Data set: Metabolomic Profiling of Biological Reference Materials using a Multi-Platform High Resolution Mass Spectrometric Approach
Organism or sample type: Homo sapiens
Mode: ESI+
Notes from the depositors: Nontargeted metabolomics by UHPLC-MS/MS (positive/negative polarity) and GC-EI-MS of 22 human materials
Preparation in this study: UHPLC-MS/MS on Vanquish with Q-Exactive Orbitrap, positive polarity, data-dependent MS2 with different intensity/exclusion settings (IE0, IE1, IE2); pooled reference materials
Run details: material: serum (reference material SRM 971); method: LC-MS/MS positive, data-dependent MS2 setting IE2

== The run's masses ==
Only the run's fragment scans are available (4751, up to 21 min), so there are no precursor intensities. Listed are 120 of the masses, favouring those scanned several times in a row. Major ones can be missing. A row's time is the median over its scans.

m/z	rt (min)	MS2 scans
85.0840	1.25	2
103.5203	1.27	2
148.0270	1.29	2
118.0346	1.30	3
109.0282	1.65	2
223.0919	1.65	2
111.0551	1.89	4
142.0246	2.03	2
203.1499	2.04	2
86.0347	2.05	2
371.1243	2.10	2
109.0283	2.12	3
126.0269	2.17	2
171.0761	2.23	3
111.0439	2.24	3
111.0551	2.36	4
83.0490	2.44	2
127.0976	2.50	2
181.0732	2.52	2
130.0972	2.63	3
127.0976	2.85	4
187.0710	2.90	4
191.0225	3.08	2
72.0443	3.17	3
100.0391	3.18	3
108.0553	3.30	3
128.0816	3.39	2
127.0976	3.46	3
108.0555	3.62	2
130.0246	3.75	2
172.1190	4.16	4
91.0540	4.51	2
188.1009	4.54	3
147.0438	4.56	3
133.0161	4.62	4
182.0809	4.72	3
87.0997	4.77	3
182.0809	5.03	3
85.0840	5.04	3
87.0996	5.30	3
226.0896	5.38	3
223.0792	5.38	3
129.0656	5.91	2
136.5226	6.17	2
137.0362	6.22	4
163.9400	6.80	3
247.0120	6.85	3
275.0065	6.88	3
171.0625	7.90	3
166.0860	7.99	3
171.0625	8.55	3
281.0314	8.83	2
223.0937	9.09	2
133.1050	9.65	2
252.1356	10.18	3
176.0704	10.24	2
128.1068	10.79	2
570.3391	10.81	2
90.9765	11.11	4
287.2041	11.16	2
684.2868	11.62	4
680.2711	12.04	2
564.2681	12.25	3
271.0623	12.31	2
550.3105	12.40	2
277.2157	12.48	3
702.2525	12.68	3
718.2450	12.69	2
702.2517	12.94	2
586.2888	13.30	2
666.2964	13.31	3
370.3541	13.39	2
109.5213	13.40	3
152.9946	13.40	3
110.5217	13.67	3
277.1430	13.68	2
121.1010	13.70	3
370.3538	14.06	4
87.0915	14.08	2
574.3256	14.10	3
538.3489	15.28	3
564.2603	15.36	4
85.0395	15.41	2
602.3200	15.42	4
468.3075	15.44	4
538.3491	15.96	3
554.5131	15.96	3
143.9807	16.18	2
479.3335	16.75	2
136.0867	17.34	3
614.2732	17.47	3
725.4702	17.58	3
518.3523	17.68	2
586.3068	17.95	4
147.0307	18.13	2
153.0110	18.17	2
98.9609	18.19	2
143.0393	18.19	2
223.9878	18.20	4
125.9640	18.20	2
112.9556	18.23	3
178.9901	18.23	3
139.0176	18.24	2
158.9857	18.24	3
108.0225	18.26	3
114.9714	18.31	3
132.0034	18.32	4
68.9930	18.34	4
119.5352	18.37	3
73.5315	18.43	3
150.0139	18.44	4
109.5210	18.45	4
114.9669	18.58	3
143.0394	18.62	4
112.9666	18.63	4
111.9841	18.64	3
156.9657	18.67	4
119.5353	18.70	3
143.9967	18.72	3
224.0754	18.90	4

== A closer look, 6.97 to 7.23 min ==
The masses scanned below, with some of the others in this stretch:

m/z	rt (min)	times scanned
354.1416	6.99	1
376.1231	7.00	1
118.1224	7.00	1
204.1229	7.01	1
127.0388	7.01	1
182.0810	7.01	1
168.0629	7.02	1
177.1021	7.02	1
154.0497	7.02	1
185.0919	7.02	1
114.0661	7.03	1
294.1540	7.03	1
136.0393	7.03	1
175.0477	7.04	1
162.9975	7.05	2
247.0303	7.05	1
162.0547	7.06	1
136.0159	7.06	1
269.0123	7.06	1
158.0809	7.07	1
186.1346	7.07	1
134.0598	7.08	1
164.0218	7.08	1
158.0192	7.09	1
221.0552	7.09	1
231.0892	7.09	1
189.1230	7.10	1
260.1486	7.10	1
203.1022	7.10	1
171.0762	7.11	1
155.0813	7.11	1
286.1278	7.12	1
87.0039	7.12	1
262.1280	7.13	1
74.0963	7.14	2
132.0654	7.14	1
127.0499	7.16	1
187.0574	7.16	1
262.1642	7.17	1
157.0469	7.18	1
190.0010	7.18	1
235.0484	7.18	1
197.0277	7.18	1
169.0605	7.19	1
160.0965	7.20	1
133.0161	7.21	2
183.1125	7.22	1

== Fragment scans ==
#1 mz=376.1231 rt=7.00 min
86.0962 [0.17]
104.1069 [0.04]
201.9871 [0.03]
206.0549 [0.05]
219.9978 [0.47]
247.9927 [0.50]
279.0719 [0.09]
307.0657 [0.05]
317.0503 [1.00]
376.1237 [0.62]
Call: Tentative composition C15H22NO10+. This ion alone may not settle the call.
Peaks:
86.0962 C5H12N+
279.0719 C10H15O9+
307.0657 C11H15O10+
317.0503 C12H13O10+
376.1237 precursor

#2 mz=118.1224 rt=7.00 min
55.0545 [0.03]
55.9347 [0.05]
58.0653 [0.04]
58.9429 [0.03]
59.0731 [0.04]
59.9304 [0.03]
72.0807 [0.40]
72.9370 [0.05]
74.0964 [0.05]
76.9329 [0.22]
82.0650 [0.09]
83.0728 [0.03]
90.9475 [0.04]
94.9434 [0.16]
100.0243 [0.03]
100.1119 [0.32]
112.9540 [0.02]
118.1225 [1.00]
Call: Ion C6H16NO+, likely [M+H]+ of C6H15NO; structure open.
Structure candidates for C6H15NO [M+H]+, most likely first:
N,N-Diethylethanolamine, CCN(CC)CCO: 18%
other: 82%
Peaks:
55.0545 C4H7+
58.0653 C3H8N+
72.0807 C4H10N+
74.0964 C4H12N+
100.1119 C6H14N+
118.1225 precursor

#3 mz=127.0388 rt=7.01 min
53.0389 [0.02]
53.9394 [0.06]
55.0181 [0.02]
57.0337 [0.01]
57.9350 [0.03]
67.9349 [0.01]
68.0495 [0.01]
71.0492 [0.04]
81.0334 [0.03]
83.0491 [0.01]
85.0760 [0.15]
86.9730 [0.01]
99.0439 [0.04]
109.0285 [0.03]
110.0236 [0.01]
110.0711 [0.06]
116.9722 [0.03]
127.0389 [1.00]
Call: Composition C6H7O3+; not identified further.

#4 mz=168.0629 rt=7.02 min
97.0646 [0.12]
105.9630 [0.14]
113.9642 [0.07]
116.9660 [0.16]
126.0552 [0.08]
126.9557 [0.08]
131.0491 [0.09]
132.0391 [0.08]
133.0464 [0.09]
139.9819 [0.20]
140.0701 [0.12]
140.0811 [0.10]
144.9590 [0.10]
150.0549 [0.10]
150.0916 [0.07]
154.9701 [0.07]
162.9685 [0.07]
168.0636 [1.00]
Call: Tentative composition C6H11NNaO3+. This ion alone may not settle the call.

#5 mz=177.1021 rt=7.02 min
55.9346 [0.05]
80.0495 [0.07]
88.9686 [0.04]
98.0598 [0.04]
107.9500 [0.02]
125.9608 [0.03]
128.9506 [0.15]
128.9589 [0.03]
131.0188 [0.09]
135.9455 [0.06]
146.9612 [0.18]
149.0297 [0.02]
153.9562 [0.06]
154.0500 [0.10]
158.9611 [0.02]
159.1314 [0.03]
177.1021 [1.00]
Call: Tentative composition C10H13N2O+.

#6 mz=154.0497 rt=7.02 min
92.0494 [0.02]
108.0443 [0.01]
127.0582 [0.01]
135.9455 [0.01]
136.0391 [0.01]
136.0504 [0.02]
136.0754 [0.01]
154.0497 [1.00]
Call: Ion C7H8NO3+, likely [M+H]+ of C7H7NO3; structure open.
Structure candidates for C7H7NO3 [M+H]+, most likely first:
4-hydroxy-5-iminocyclohexa-1,3-diene-1-carboxylic acid, N=C1CC(C(=O)O)=CC=C1O: 14%
other: 86%
Peaks:
92.0494 C6H6N+
108.0443 C6H6NO+
136.0391 C7H6NO2+
154.0497 precursor

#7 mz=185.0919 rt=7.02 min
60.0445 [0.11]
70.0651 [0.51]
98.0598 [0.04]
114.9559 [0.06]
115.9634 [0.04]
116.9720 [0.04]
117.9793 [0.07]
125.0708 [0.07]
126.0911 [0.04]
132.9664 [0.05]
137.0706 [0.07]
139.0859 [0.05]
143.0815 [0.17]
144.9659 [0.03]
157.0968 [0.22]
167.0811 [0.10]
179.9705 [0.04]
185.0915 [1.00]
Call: Composition C8H13N2O3+; not identified further. Likely class: Carboxylic acids and derivatives.
Structure candidates for C8H12N2O3 [M+H]+, most likely first:
O=C1NC(CO)C(=O)N2CCCC12: 47%
other: 53%
Peaks:
60.0445 C2H6NO+
70.0651 C4H8N+
98.0598 C5H8NO+
125.0708 C6H9N2O+
126.0911 C7H12NO+
137.0706 C7H9N2O+
139.0859 C7H11N2O+
143.0815 C6H11N2O2+
157.0968 C7H13N2O2+
167.0811 C8H11N2O2+
185.0915 precursor

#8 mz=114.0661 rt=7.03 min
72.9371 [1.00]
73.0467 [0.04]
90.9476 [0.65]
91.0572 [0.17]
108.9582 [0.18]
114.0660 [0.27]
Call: Tentative composition C4H8N3O+. May be an in-source fragment. Some main peaks are unassigned, so the spectrum may be mixed.

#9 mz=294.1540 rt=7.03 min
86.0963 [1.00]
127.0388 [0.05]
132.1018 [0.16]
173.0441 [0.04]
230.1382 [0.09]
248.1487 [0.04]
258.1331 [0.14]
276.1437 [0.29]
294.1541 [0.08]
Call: [M+H]+ of C12H23NO7; a weak lead is CC(C)CC(N)C(=O)OCC(O)C(O)C(O)C(O)C=O or something close to it.
Peaks:
86.0963 C5H12N+
127.0388 C6H7O3+
132.1018 C6H14NO2+
230.1382 C11H20NO4+
248.1487 C11H22NO5+
258.1331 C12H20NO5+
276.1437 C12H22NO6+
294.1541 precursor

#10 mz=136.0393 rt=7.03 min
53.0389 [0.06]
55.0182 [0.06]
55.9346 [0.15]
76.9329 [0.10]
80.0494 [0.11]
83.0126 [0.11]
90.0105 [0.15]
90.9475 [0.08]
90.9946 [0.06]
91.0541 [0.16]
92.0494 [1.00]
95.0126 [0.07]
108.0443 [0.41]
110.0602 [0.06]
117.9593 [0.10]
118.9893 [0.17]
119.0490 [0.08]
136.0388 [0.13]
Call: Elutes with scan 6, and together they fit one molecule, C7H7NO3, as [M+H]+ there and [M+H-H2O]+ here. So this ion is probably C7H6NO2+.
Structure candidates for C7H5NO2 [M+H]+, most likely first:
1H-pyrano[3,2-b]pyrrol-5-one, O=c1ccc2[nH]ccc2o1: 13%
2H-pyrano[3,4-c]pyrrol-4-one, O=c1occc2c[nH]cc12: 7%
O=c1ccc2c[nH]cc2o1 (in silico): 6%
1H-pyrano[4,3-b]pyrrol-4-one, O=c1occc2[nH]ccc12: 5%
other: 69%
Peaks:
53.0389 C4H5+
55.0182 C3H3O+
80.0494 C5H6N+
83.0126 C4H3O2+
92.0494 C6H6N+
95.0126 C5H3O2+
108.0443 C6H6NO+
136.0388 precursor

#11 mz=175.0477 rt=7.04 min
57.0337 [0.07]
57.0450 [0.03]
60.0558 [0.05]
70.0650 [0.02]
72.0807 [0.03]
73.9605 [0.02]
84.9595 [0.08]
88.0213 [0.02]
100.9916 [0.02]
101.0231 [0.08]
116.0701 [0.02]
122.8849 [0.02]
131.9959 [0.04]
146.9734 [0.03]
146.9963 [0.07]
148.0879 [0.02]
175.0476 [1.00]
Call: Tentative composition C7H8N2NaO2+. This ion alone may not settle the call.

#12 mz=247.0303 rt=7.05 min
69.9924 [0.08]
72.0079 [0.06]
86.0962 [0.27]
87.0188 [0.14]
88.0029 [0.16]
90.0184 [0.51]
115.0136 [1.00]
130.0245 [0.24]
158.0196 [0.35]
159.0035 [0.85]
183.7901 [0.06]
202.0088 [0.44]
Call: Ion C6H7N4O7+; neutral C6H6N4O7, RDBE 6; structure open.
Peaks:
69.9924 C2NO2+
72.0079 C2H2NO2+
87.0188 C2H3N2O2+
88.0029 C2H2NO3+
90.0184 C2H4NO3+
115.0136 C3H3N2O3+
130.0245 C3H4N3O3+
158.0196 C4H4N3O4+
159.0035 C4H3N2O5+
202.0088 C5H4N3O6+

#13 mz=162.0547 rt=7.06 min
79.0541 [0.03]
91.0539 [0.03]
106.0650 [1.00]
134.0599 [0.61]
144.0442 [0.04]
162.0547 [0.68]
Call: Composition C9H8NO2+; not identified further.
Structure candidates for C9H7NO2 [M+H]+, most likely first:
1-Methylisatin, CN1C(=O)C(=O)c2ccccc21: 41%
Cn1c2occc2c2ccoc21: 3%
other: 56%
Peaks:
106.0650 C7H8N+
134.0599 C8H8NO+
162.0547 precursor

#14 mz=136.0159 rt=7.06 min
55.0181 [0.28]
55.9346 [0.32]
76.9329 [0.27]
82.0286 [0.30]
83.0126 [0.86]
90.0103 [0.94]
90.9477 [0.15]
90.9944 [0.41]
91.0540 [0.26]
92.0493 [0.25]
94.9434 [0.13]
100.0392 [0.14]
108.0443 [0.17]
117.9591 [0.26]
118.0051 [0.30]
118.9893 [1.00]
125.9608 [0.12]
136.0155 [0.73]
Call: Precursor loses NH3 to 118.9893, H2O to 118.0051, CH3NO to 90.9944, CH2O2 to 90.0103. Small ions: 100.0392 C4H6NO2+, 83.0126 C4H3O2+, 55.0181 C3H3O+. Ranked ion formulas (unconfirmed): C3H7NO3P+, score 0.49; C4H7ClNO2+, score 0.17.

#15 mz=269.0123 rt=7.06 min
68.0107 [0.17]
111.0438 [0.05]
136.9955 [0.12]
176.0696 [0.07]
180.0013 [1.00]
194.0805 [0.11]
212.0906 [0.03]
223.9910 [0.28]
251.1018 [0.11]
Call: Precursor loses CH3NO to 223.9910. Small ions: 111.0438 C6H7O2+. Ranked ion formulas (unconfirmed): C6H6N4NaO7+, score 0.21.

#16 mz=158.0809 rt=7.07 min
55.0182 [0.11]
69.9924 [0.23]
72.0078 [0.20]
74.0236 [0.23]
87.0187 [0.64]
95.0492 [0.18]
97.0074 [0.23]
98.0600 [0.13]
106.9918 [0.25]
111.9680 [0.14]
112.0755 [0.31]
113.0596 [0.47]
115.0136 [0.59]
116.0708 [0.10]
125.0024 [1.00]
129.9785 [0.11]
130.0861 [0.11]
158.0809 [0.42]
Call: Composition C7H12NO3+; not identified further. Some main peaks are unassigned, so the spectrum may be mixed.

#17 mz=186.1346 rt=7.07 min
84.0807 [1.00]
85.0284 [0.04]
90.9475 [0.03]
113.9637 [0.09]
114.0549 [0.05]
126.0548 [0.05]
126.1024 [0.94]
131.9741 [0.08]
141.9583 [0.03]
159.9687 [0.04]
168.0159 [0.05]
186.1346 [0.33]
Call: Tentative composition C7H16N5O+.
Peaks:
84.0807 C5H10N+
126.1024 C6H12N3+
186.1346 precursor

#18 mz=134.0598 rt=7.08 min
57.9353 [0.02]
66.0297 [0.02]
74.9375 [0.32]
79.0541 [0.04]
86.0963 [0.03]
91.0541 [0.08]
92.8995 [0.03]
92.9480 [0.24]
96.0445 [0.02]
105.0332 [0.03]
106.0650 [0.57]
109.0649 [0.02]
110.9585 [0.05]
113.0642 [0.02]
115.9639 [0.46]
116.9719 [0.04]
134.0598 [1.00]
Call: Composition C8H8NO+; not identified further.

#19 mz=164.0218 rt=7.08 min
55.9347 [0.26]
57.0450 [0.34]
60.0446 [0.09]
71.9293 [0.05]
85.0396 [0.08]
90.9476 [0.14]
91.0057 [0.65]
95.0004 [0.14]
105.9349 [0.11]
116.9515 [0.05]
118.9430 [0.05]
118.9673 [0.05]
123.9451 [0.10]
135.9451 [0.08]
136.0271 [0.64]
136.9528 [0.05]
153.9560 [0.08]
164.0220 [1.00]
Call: Composition C4H7ClN3O2+; not identified further. This ion alone may not settle the call.
Peaks:
57.0450 C2H5N2+
60.0446 C2H6NO+
85.0396 C3H5N2O+
91.0057 C2H4ClN2+
136.0271 C3H7ClN3O+
164.0220 precursor

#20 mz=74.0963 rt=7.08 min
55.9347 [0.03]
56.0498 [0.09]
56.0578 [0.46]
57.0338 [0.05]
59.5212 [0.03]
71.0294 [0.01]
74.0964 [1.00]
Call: Tentative composition C4H12N+.

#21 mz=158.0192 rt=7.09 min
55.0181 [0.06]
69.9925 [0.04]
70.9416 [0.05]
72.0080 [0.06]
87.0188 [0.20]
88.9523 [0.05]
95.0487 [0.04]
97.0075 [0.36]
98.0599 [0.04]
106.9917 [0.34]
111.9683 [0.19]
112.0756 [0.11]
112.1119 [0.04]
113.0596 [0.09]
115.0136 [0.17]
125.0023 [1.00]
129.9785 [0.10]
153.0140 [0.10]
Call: Ion C4H4N3O4+, likely [M+H]+ of C4H3N3O4; structure open. Some main peaks are unassigned, so the spectrum may be mixed.

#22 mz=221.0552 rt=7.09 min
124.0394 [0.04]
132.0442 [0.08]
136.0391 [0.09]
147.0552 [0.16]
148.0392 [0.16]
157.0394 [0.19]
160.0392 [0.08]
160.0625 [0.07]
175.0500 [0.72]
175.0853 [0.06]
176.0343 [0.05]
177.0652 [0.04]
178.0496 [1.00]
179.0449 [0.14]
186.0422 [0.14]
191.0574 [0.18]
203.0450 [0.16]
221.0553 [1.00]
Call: Ion C10H9N2O4+, likely [M+H]+ of C10H8N2O4; structure open.
Structure candidates for C10H8N2O4 [M+H]+, most likely first:
ON=Cc1ccc(-c2ccc(C=NO)o2)o1: 8%
N,8-dihydroxy-4-oxo-1H-quinoline-2-carboxamide, O=C(NO)c1cc(=O)c2cccc(O)c2[nH]1: 3%
other: 89%
Peaks:
124.0394 C6H6NO2+
132.0442 C8H6NO+
136.0391 C7H6NO2+
147.0552 C8H7N2O+
148.0392 C8H6NO2+
157.0394 C9H5N2O+
160.0392 C9H6NO2+
175.0500 C9H7N2O2+
176.0343 C9H6NO3+
177.0652 C9H9N2O2+
178.0496 C9H8NO3+
179.0449 C8H7N2O3+
186.0422 C10H6N2O2+•
203.0450 C10H7N2O3+
221.0553 precursor

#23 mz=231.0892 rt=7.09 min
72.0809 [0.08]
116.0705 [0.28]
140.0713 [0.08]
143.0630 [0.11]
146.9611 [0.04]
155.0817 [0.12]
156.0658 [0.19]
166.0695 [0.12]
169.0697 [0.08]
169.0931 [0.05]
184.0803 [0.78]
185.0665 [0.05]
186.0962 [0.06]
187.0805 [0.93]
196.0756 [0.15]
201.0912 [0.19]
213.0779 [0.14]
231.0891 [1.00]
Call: Precursor loses H2O to 213.0779. Small ions: 155.0817 C7H11N2O2+, 116.0705 C5H10NO2+, 72.0809 C4H10N+.

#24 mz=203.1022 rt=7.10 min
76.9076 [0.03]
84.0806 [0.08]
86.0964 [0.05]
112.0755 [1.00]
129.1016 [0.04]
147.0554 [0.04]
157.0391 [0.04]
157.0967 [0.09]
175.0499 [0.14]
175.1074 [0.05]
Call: Ion C8H15N2O4+, likely [M+H]+ of C8H14N2O4; structure open. Likely class: Carboxylic acids and derivatives.
Structure candidates for C8H14N2O4 [M+H]+, most likely first:
2,6-diformamidohexanoic acid, O=CNCCCCC(NC=O)C(=O)O (in silico): 21%
2-amino-6-(oxaldehydoylamino)hexanoic acid, NC(CCCCNC(=O)C=O)C(=O)O: 8%
other: 71%
Peaks:
84.0806 C5H10N+
86.0964 C5H12N+
112.0755 C6H10NO+
129.1016 C6H13N2O+
157.0967 C7H13N2O2+
175.1074 C7H15N2O3+

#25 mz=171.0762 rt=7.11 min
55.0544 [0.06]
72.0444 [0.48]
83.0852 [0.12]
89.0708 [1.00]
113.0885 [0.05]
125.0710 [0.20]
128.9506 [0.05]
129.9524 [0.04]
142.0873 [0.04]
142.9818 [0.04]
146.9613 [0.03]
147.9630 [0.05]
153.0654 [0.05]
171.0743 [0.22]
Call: Ion C7H11N2O3+, likely [M+H]+ of C7H10N2O3; structure open.
Structure candidates for C7H10N2O3 [M+H]+, most likely first:
1-methyl-5-imidazolelactic acid, Cn1cncc1CC(O)C(=O)O: 51%
other: 49%
Peaks:
55.0544 C4H7+
72.0444 C3H6NO+
83.0852 C6H11+
89.0708 C3H9N2O+
125.0710 C6H9N2O+
153.0654 C7H9N2O2+
171.0743 precursor

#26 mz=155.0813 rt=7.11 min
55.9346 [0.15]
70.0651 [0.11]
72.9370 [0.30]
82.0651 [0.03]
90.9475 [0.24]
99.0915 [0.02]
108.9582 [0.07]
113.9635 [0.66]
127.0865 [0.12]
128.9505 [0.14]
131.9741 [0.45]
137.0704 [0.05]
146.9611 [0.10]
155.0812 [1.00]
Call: Composition C7H11N2O2+; not identified further. Some main peaks are unassigned, so the spectrum may be mixed.

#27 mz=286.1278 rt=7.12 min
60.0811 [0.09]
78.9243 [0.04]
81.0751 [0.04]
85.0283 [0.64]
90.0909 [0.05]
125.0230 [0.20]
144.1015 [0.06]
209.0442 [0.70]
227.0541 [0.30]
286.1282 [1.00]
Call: Composition C13H20NO6+; not identified further.
Peaks:
60.0811 C3H10N+
85.0283 C4H5O2+
90.0909 C4H12NO+
125.0230 C6H5O3+
144.1015 C7H14NO2+
209.0442 C10H9O5+
227.0541 C10H11O6+
286.1282 precursor

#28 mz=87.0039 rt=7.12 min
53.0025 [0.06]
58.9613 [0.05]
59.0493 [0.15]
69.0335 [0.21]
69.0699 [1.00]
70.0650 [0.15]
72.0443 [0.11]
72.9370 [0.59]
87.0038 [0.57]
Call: Not annotated.

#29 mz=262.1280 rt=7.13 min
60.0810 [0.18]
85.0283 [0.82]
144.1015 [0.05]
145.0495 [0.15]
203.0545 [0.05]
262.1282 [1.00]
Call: acylcarnitine; CAR 4:1;O2; C11H19NO6; [M+H]+.
Peaks:
60.0810 C3H10N+
85.0283 C4H5O2+
144.1015 C7H14NO2+
145.0495 C6H9O4+
203.0545 C8H11O6+
262.1282 precursor

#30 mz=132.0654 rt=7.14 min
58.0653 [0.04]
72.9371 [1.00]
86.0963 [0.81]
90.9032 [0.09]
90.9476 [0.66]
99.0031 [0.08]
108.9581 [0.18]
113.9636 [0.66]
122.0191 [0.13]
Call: Tentative composition C5H10NO3+. Some main peaks are unassigned, so the spectrum may be mixed.

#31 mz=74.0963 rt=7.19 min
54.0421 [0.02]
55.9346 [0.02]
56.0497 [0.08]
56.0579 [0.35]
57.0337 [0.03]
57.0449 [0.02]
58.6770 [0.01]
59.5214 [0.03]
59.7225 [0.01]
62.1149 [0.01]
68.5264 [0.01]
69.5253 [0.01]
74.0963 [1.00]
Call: Tentative composition C4H12N+.

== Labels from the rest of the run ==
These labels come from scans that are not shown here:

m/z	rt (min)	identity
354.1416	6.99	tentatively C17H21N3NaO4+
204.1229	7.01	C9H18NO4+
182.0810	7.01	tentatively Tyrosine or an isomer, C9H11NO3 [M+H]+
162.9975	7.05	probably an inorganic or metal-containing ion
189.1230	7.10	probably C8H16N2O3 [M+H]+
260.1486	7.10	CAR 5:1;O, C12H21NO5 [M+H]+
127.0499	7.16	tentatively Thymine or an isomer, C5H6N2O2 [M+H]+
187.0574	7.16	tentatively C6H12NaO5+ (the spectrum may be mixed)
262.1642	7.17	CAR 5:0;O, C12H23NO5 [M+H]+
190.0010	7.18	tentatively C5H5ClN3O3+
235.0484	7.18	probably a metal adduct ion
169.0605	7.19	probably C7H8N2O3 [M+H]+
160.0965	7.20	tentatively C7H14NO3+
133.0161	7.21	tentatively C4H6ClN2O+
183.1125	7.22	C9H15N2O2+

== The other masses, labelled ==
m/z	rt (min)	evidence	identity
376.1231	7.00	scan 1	tentatively C15H22NO10+
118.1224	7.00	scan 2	probably C6H15NO [M+H]+
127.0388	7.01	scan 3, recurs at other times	probably C6H7O3+ (perhaps background, or a peak's tail)
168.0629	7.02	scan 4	tentatively C6H11NNaO3+
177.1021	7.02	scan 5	tentatively C10H13N2O+
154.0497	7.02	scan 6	probably C7H7NO3 [M+H]+
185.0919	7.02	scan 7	C8H13N2O3+
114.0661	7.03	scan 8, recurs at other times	tentatively C4H8N3O+ (the spectrum may be mixed) (perhaps background, or a peak's tail)
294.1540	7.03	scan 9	tentatively CC(C)CC(N)C(=O)OCC(O)C(O)C(O)C(O)C=O or an isomer, C12H23NO7 [M+H]+
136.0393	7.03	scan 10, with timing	probably [M+H-H2O]+ of the molecule that gives 154.0497 (C7H7NO3)
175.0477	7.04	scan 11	tentatively C7H8N2NaO2+
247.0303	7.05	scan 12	C6H7N4O7+
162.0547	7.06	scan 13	C9H8NO2+
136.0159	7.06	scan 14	unknown
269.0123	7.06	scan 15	unknown
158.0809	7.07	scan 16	probably C7H12NO3+ (the spectrum may be mixed)
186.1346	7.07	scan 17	tentatively C7H16N5O+
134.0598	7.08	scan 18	probably C8H8NO+
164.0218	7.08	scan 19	probably C4H7ClN3O2+
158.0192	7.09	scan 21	probably C4H3N3O4 [M+H]+ (the spectrum may be mixed)
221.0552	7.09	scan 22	probably C10H8N2O4 [M+H]+
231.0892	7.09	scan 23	unknown
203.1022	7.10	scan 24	probably C8H14N2O4 [M+H]+
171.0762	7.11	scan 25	probably C7H10N2O3 [M+H]+
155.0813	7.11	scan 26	probably C7H11N2O2+ (the spectrum may be mixed)
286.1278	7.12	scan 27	C13H20NO6+
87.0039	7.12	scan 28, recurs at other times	unknown (perhaps background, or a peak's tail)
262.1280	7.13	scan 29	CAR 4:1;O2, C11H19NO6 [M+H]+
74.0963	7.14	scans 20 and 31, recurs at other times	tentatively C4H12N+ (perhaps background, or a peak's tail)
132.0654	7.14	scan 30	tentatively C5H10NO3+ (the spectrum may be mixed)
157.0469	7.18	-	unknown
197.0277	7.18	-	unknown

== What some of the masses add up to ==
- At 7.02 min, 2 masses probably come from one molecule, C7H7NO3: 154.0497 [M+H]+ and 136.0393 [M+H-H2O]+.